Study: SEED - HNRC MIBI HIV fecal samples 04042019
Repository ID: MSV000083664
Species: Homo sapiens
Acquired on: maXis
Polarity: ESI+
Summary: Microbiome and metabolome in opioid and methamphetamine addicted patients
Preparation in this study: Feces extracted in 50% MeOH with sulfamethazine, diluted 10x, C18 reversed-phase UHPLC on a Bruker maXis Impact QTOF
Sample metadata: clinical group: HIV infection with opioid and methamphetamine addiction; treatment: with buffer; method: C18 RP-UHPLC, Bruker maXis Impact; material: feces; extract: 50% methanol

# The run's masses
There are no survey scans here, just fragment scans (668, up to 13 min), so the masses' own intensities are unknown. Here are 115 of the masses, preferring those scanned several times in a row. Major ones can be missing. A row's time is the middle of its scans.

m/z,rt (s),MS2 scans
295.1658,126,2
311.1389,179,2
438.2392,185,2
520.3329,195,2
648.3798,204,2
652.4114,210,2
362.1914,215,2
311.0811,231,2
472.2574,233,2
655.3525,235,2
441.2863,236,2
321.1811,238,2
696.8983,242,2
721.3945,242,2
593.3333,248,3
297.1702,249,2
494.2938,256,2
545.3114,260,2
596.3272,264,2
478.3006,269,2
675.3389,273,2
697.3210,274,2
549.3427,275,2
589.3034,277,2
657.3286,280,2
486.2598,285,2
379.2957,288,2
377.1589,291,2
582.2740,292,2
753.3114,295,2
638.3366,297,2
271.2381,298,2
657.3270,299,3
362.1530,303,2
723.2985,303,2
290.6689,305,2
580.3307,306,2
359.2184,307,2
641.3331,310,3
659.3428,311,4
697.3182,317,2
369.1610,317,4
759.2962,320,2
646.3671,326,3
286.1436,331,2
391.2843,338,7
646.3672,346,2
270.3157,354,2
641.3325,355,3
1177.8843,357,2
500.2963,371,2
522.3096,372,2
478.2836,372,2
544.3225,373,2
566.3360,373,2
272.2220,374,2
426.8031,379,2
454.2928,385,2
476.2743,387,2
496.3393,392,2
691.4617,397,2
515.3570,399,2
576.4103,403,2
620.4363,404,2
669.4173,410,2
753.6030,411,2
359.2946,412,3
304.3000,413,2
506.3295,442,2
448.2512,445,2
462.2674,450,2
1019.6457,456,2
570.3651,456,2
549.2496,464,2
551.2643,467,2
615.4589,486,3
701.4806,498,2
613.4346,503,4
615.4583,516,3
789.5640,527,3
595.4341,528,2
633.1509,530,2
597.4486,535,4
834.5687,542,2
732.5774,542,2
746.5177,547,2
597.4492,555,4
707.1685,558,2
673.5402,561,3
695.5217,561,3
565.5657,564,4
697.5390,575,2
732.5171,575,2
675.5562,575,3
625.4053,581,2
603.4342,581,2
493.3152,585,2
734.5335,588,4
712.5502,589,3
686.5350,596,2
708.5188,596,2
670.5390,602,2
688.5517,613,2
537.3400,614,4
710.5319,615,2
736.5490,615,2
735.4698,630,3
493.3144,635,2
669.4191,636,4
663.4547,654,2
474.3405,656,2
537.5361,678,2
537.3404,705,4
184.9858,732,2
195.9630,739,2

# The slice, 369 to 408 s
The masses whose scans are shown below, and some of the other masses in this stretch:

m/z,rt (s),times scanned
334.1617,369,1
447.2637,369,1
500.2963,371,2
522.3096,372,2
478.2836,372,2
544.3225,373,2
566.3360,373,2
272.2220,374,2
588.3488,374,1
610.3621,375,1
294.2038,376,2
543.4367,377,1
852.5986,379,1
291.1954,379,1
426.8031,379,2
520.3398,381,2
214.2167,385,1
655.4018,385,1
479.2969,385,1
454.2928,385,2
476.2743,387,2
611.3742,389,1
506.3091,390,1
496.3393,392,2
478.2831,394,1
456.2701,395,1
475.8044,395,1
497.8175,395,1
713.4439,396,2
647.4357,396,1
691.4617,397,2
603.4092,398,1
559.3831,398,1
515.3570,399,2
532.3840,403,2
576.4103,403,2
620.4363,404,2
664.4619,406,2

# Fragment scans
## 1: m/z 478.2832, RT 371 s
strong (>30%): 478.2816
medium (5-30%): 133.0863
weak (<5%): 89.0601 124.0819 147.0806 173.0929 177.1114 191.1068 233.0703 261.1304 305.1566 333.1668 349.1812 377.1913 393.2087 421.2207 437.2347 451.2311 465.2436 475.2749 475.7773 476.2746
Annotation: Low-mass fragments fit 173.0929 C7H13N2O3+, 133.0863 C6H13O3+, 89.0601 C4H9O2+.

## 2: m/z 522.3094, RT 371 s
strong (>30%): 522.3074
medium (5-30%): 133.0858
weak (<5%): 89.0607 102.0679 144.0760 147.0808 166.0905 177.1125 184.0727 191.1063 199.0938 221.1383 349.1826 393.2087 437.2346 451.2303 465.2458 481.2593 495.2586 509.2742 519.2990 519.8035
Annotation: Low-mass fragments fit 133.0858 C6H13O3+.

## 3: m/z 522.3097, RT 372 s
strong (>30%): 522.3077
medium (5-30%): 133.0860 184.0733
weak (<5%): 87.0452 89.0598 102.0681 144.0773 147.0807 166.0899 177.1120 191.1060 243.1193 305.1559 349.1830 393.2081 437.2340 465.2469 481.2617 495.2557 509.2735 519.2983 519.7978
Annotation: Low-mass fragments fit 144.0773 C5H10N3O2+, 133.0860 C6H13O3+, 89.0598 C4H9O2+.

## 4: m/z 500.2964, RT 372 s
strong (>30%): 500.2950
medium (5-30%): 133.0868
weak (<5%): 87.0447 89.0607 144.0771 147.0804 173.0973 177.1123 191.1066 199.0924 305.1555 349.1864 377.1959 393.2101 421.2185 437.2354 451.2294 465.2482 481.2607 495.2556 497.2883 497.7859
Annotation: Low-mass fragments fit 147.0804 C10H11O+, 144.0771 C5H10N3O2+, 87.0447 C4H7O2+.

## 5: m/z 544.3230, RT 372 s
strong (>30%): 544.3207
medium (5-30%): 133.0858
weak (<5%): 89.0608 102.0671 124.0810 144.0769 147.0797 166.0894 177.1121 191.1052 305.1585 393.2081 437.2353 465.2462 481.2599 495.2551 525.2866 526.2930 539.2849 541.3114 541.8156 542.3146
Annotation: Low-mass fragments fit 144.0769 C5H10N3O2+, 133.0858 C6H13O3+.

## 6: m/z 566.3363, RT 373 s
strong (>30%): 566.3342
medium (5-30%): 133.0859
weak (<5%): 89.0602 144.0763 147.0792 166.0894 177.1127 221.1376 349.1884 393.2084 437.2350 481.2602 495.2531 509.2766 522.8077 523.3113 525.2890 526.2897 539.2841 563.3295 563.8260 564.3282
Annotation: Low-mass fragments fit 133.0859 C6H13O3+, 89.0602 C4H9O2+.

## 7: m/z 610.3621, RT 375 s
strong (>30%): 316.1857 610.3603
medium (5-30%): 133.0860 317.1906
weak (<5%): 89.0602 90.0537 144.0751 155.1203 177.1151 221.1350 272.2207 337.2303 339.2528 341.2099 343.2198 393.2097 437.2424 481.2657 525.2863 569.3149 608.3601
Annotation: Low-mass fragments fit 133.0860 C6H13O3+, 89.0602 C4H9O2+.

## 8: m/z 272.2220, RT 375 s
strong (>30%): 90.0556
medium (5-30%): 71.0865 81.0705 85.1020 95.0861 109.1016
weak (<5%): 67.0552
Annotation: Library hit: O=C(CCCCCCCCCCC)NC(C)C(=O)O; C15H29NO3; [M+H]+. The spectrum does not separate it from N-Dodecanoyl-N-methylglycine.
Peak assignments: 81.0705 = C6H9+; 85.1020 = C6H13+; 90.0556 = C3H8NO2+; 95.0861 = C7H11+; 109.1016 = C8H13+

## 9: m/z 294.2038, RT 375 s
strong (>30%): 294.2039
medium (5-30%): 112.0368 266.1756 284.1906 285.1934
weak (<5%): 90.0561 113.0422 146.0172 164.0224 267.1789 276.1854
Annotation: Appears at about the same time as scan 8, and the two masses fit one molecule, C15H29NO3, as [M+H]+ there and [M+Na]+ here. Going by this scan only: [M+Na]+ of C15H29NO3; probably N-Dodecanoyl-N-methylglycine, CCCCCCCCCCCC(=O)N(C)CC(=O)O or a near isomer.

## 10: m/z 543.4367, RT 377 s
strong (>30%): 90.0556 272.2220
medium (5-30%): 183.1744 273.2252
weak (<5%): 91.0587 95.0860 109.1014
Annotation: Appears at about the same time as scan 8, and the two masses fit one molecule, C15H29NO3, as [M+H]+ there and [2M+H]+ here. So this ion is probably C30H59N2O6+.
Peak assignments: 90.0556 = C3H8NO2+; 183.1744 = C12H23O+; 272.2220 = C15H30NO3+

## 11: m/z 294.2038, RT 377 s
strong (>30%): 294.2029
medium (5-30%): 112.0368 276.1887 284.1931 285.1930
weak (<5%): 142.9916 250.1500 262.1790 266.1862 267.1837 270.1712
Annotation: Appears at about the same time as scan 8, and together they fit one molecule, C15H29NO3, as [M+H]+ there and [M+Na]+ here. Going by this scan only: [M+Na]+ of C15H29NO3; a weak lead is N-Dodecanoyl-N-methylglycine, CCCCCCCCCCCC(=O)N(C)CC(=O)O or something close to it.

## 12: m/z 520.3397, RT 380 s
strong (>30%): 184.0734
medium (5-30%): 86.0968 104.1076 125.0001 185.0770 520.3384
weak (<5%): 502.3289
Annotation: Lipid: LPC 18:2 (C26H50NO7P, [M+H]+). The chain is known only by its carbons and double bonds.
Peak assignments: 86.0968 = C5H12N+; 104.1076 = C5H14NO+; 125.0001 = C2H6O4P+; 184.0734 = C5H15NO4P+; 502.3289 = C26H49NO6P+; 520.3384 = C26H51NO7P+ (precursor)

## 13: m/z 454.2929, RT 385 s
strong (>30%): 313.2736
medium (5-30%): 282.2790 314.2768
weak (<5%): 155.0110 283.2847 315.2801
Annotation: Fragments are those of a lysophosphatidylethanolamine. Mass fits LPE 16:0, C21H44NO7P, as [M+H]+.
Peak assignments: 282.2790 = C18H36NO+; 313.2736 = C19H37O3+

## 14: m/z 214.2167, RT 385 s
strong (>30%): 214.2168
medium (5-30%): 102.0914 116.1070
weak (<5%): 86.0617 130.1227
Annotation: Likely formula C13H27NO ([M+H]+, ion C13H28NO+). (p = 0.94). Likely class: Fatty Acyls.
Possible structures for C13H27NO [M+H]+ (probability): N-octylpentanamide, CCCCCCCCNC(=O)CCCC 0.36; N-methyldodecanamide, CCCCCCCCCCCC(=O)NC 0.08; N-(6-methylheptyl)pentanamide, CCCCC(=O)NCCCCCC(C)C 0.07; N,N-dimethylundecanamide, CCCCCCCCCCC(=O)N(C)C 0.06; N-undecylacetamide, CCCCCCCCCCCNC(C)=O (in silico) 0.03; none of these 0.40
Peak assignments: 102.0914 = C5H12NO+; 116.1070 = C6H14NO+; 130.1227 = C7H16NO+; 214.2168 = C13H28NO+ (precursor)

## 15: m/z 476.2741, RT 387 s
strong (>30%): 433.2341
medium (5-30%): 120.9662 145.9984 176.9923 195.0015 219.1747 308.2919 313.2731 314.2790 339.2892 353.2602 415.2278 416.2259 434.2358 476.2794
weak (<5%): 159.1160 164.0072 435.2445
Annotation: Appears at about the same time as scan 13, and the two masses fit one molecule, C21H44NO7P, as [M+H]+ there and [M+Na]+ here. A weak lead: LPE 16:0, C21H44NO7P, [M+Na]+. (p = 0.60).
Peak assignments: 145.9984 = C2H6NNaO3P+; 176.9923 = C3H7NaO5P+; 219.1747 = C15H23O+; 308.2919 = C18H39NNaO+; 433.2341 = C19H39NaO7P+; 476.2794 = C21H44NNaO7P+ (precursor)

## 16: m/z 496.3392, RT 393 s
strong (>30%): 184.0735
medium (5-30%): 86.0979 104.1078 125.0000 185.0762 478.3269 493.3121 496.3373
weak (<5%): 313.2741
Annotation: Level 3: LPC 16:0 | C24H50NO7P | [M+H]+.
Peak assignments: 104.1078 = C5H14NO+; 125.0000 = C2H6O4P+; 184.0735 = C5H15NO4P+; 313.2741 = C19H37O3+; 496.3373 = C24H51NO7P+ (precursor)

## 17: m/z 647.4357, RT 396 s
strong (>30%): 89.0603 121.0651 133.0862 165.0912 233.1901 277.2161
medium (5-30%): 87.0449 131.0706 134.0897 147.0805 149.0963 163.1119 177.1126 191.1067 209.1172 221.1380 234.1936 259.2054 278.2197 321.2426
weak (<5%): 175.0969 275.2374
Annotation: Likely formula C34H62O11 ([M+H]+, ion C34H63O11+). (p = 0.94).
Possible structures for C34H62O11 [M+H]+ (probability): Oxtoxynol-10, CC(C)(C)CC(C)(C)c1ccc(OCCOCCOCCOCCOCCOCCOCCOCCOCCOCCO)cc1 0.45; CCCCCCCCc1ccc(OCCOCCOCCOCCOCCOCCOCCOCCOCCOCCO)cc1 0.10; CC(C)(C)CC(C)(C)c1ccccc1OCCOCCOCCOCCOCCOCCOCCOCCOCCOCCO 0.04; none of these 0.41
Peak assignments: 87.0449 = C4H7O2+; 89.0603 = C4H9O2+; 121.0651 = C8H9O+; 131.0706 = C6H11O3+; 133.0862 = C6H13O3+; 147.0805 = C10H11O+; 149.0963 = C10H13O+; 163.1119 = C11H15O+; 165.0912 = C10H13O2+; 175.0969 = C8H15O4+; 177.1126 = C8H17O4+; 191.1067 = C12H15O2+; 209.1172 = C12H17O3+; 221.1380 = C10H21O5+; 233.1901 = C16H25O+; 259.2054 = C18H27O+; 275.2374 = C19H31O+; 277.2161 = C18H29O2+; 321.2426 = C20H33O3+

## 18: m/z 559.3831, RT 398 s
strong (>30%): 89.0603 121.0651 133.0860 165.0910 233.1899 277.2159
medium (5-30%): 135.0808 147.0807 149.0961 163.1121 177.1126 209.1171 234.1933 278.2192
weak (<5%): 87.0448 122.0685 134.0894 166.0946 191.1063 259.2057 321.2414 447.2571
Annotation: Likely formula C30H54O9 ([M+H]+, ion C30H55O9+). (p = 0.93).
Possible structures for C30H54O9 [M+H]+ (probability): Anapoe-X-114, CC(C)(C)CC(C)(C)c1ccc(OCCOCCOCCOCCOCCOCCOCCOCCO)cc1 0.38; CCCCCCCCc1ccc(OCCOCCOCCOCCOCCOCCOCCOCCO)cc1 0.15; none of these 0.47
Peak assignments: 87.0448 = C4H7O2+; 89.0603 = C4H9O2+; 121.0651 = C8H9O+; 133.0860 = C6H13O3+; 135.0808 = C9H11O+; 147.0807 = C10H11O+; 149.0961 = C10H13O+; 163.1121 = C11H15O+; 165.0910 = C10H13O2+; 177.1126 = C8H17O4+; 191.1063 = C12H15O2+; 209.1171 = C12H17O3+; 233.1899 = C16H25O+; 259.2057 = C18H27O+; 277.2159 = C18H29O2+

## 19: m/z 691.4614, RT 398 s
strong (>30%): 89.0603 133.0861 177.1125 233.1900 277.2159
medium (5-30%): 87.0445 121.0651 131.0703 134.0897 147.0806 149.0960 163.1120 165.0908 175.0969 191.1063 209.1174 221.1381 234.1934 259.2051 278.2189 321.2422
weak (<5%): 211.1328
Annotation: Likely formula C36H66O12 ([M+H]+, ion C36H67O12+). (p = 0.92).
Peak assignments: 87.0445 = C4H7O2+; 89.0603 = C4H9O2+; 121.0651 = C8H9O+; 131.0703 = C6H11O3+; 133.0861 = C6H13O3+; 147.0806 = C10H11O+; 149.0960 = C10H13O+; 163.1120 = C11H15O+; 165.0908 = C10H13O2+; 175.0969 = C8H15O4+; 177.1125 = C8H17O4+; 191.1063 = C12H15O2+; 209.1174 = C12H17O3+; 211.1328 = C12H19O3+; 221.1381 = C10H21O5+; 233.1900 = C16H25O+; 277.2159 = C18H29O2+; 321.2422 = C20H33O3+

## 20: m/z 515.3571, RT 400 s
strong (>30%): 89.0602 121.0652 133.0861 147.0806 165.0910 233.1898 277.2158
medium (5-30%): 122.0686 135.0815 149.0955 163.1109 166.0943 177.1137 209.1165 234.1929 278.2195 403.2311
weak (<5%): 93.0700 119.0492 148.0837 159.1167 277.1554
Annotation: Tentatively CC(C)(C)CC(C)(C)c1ccc(OCCOCCOCCOCCOCCOCCOCCO)cc1 (C28H50O8, [M+H]+). (p = 0.65). Likely class: Benzene and substituted derivatives.
Possible structures for C28H50O8 [M+H]+ (probability): CC(C)(C)CC(C)(C)c1ccc(OCCOCCOCCOCCOCCOCCOCCO)cc1 0.65; CCCCCCCCc1ccc(OCCOCCOCCOCCOCCOCCOCCO)cc1 0.03; none of these 0.32
Peak assignments: 93.0700 = C7H9+; 119.0492 = C8H7O+; 121.0652 = C8H9O+; 135.0815 = C9H11O+; 147.0806 = C10H11O+; 149.0955 = C10H13O+; 165.0910 = C10H13O2+; 233.1898 = C16H25O+; 277.2158 = C18H29O2+

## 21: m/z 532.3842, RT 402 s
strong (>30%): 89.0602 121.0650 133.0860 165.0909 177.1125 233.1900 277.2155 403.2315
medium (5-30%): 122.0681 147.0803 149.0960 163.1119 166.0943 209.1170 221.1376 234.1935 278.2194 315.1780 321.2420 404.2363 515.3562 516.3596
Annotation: Appears at about the same time as scan 20, and the two masses fit one molecule, C28H50O8, as [M+H]+ there and [M+NH4]+ here. So this ion is probably C28H54NO8+.
Peak assignments: 121.0650 = C8H9O+; 147.0803 = C10H11O+; 149.0960 = C10H13O+; 163.1119 = C11H15O+; 165.0909 = C10H13O2+; 209.1170 = C12H17O3+; 233.1900 = C16H25O+

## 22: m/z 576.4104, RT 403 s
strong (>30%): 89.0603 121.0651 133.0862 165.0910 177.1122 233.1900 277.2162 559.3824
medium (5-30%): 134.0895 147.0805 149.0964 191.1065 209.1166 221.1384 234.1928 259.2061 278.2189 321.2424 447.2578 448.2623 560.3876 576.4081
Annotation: Tentatively Anapoe-X-114, CC(C)(C)CC(C)(C)c1ccc(OCCOCCOCCOCCOCCOCCOCCOCCO)cc1 (C30H54O9, [M+NH4]+). (p = 0.59). Likely class: Benzene and substituted derivatives.
Possible structures for C30H54O9 [M+NH4]+ (probability): Anapoe-X-114, CC(C)(C)CC(C)(C)c1ccc(OCCOCCOCCOCCOCCOCCOCCOCCO)cc1 0.59; none of these 0.41
Peak assignments: 89.0603 = C4H9O2+; 121.0651 = C8H9O+; 133.0862 = C6H13O3+; 147.0805 = C10H11O+; 149.0964 = C10H13O+; 165.0910 = C10H13O2+; 177.1122 = C8H17O4+; 191.1065 = C12H15O2+; 221.1384 = C10H21O5+; 233.1900 = C16H25O+; 259.2061 = C18H27O+; 277.2162 = C18H29O2+; 576.4081 = C30H58NO9+ (precursor)

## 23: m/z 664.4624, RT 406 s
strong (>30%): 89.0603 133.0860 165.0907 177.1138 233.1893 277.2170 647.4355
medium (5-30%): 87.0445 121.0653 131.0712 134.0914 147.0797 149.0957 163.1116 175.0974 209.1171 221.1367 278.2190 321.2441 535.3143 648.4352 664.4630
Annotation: Likely formula C34H62O11 ([M+NH4]+, ion C34H66NO11+). (p = 0.94).
Possible structures for C34H62O11 [M+NH4]+ (probability): Oxtoxynol-10, CC(C)(C)CC(C)(C)c1ccc(OCCOCCOCCOCCOCCOCCOCCOCCOCCOCCO)cc1 0.47; CCCCCCCCc1ccc(OCCOCCOCCOCCOCCOCCOCCOCCOCCOCCO)cc1 0.09; CCCCCC(C)(C)c1ccc(OCCOCCOCCOCCOCCOCCOCCOCCOCCOCCO)cc1 0.03; none of these 0.41
Peak assignments: 87.0445 = C4H7O2+; 89.0603 = C4H9O2+; 121.0653 = C8H9O+; 131.0712 = C6H11O3+; 133.0860 = C6H13O3+; 149.0957 = C10H13O+; 163.1116 = C11H15O+; 165.0907 = C10H13O2+; 175.0974 = C8H15O4+; 209.1171 = C12H17O3+; 277.2170 = C18H29O2+; 321.2441 = C20H33O3+; 648.4352 = C33H62NO11+; 664.4630 = C34H66NO11+ (precursor)

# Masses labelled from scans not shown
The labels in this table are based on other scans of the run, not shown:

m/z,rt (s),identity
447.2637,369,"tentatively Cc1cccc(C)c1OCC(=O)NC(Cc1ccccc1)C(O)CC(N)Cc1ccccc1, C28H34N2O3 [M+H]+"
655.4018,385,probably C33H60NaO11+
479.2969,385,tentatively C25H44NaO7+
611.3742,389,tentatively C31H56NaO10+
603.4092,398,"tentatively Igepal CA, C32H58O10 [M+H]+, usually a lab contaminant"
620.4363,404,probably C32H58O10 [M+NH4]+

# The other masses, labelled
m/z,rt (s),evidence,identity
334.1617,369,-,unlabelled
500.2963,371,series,"probably an ethoxylated polymer, in a series 44.026 Da apart in neutral mass"
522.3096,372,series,"probably an ethoxylated polymer, in a series 44.026 Da apart in neutral mass"
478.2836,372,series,"probably an ethoxylated polymer, in a series 44.026 Da apart in neutral mass"
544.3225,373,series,"probably an ethoxylated polymer, in a series 44.026 Da apart in neutral mass"
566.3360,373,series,"probably an ethoxylated polymer, in a series 44.026 Da apart in neutral mass"
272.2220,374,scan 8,"putatively CCCCCCCCCCCC(=O)NC(C)C(=O)O or an isomer, C15H29NO3 [M+H]+"
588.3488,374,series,"probably an ethoxylated polymer, in a series 44.026 Da apart in neutral mass"
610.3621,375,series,"probably an ethoxylated polymer, in a series 44.026 Da apart in neutral mass"
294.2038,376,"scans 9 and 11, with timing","likely N-Dodecanoyl-N-methylglycine or an isomer, C15H29NO3 [M+Na]+, usually a lab contaminant, though it may just be [M+Na]+ of the molecule that gives 272.2220 (putatively CCCCCCCCCCCC(=O)NC(C)C(=O)O or an isomer)"
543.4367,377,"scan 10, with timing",probably [2M+H]+ of the molecule that gives 272.2220 (putatively CCCCCCCCCCCC(=O)NC(C)C(=O)O or an isomer)
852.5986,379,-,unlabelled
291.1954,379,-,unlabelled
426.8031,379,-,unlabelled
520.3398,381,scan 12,"LPC 18:2, C26H50NO7P [M+H]+"
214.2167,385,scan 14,probably C13H27NO [M+H]+
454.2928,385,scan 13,"LPE 16:0, C21H44NO7P [M+H]+"
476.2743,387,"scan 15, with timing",probably [M+Na]+ of the molecule that gives 454.2928 (LPE 16:0)
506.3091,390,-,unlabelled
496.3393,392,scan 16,"LPC 16:0, C24H50NO7P [M+H]+"
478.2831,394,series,"probably an ethoxylated polymer, in a series 44.026 Da apart in neutral mass"
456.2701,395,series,"probably an ethoxylated polymer, in a series 44.026 Da apart in neutral mass"
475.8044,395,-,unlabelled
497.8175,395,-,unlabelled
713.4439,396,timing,"probably [M+Na]+ of the molecule that gives 691.4617 (C36H66O12), in a PEG-type series, so probably a contaminant"
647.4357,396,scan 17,"probably C34H62O11 [M+H]+, in a PEG-type series, so probably a contaminant"
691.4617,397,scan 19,"probably C36H66O12 [M+H]+, in a PEG-type series, so probably a contaminant"
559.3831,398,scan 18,"probably C30H54O9 [M+H]+, in a PEG-type series, so probably a contaminant"
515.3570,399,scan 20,"tentatively CC(C)(C)CC(C)(C)c1ccc(OCCOCCOCCOCCOCCOCCOCCO)cc1, C28H50O8 [M+H]+, usually a lab contaminant"
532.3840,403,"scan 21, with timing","probably [M+NH4]+ of the molecule that gives 515.3570 (C28H50O8), usually a lab contaminant"
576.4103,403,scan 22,"tentatively Anapoe-X-114, C30H54O9 [M+NH4]+, usually a lab contaminant"
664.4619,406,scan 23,probably C34H62O11 [M+NH4]+

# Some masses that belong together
- At 374 s, 2 masses probably come from one molecule, putatively CCCCCCCCCCCC(=O)NC(C)C(=O)O or an isomer (C15H29NO3): 272.2220 [M+H]+ and 543.4367 [2M+H]+.
- At 385 s, 2 masses probably come from one molecule, LPE 16:0 (C21H44NO7P): 454.2928 [M+H]+ and 476.2743 [M+Na]+.
- At 397 s, 2 masses probably come from one molecule, C36H66O12, in a PEG-type series, so probably a contaminant: 691.4617 [M+H]+ and 713.4439 [M+Na]+.
- At 399 s, 2 masses probably come from one molecule, tentatively CC(C)(C)CC(C)(C)c1ccc(OCCOCCOCCOCCOCCOCCOCCO)cc1 (C28H50O8), usually a lab contaminant: 515.3570 [M+H]+ and 532.3840 [M+NH4]+.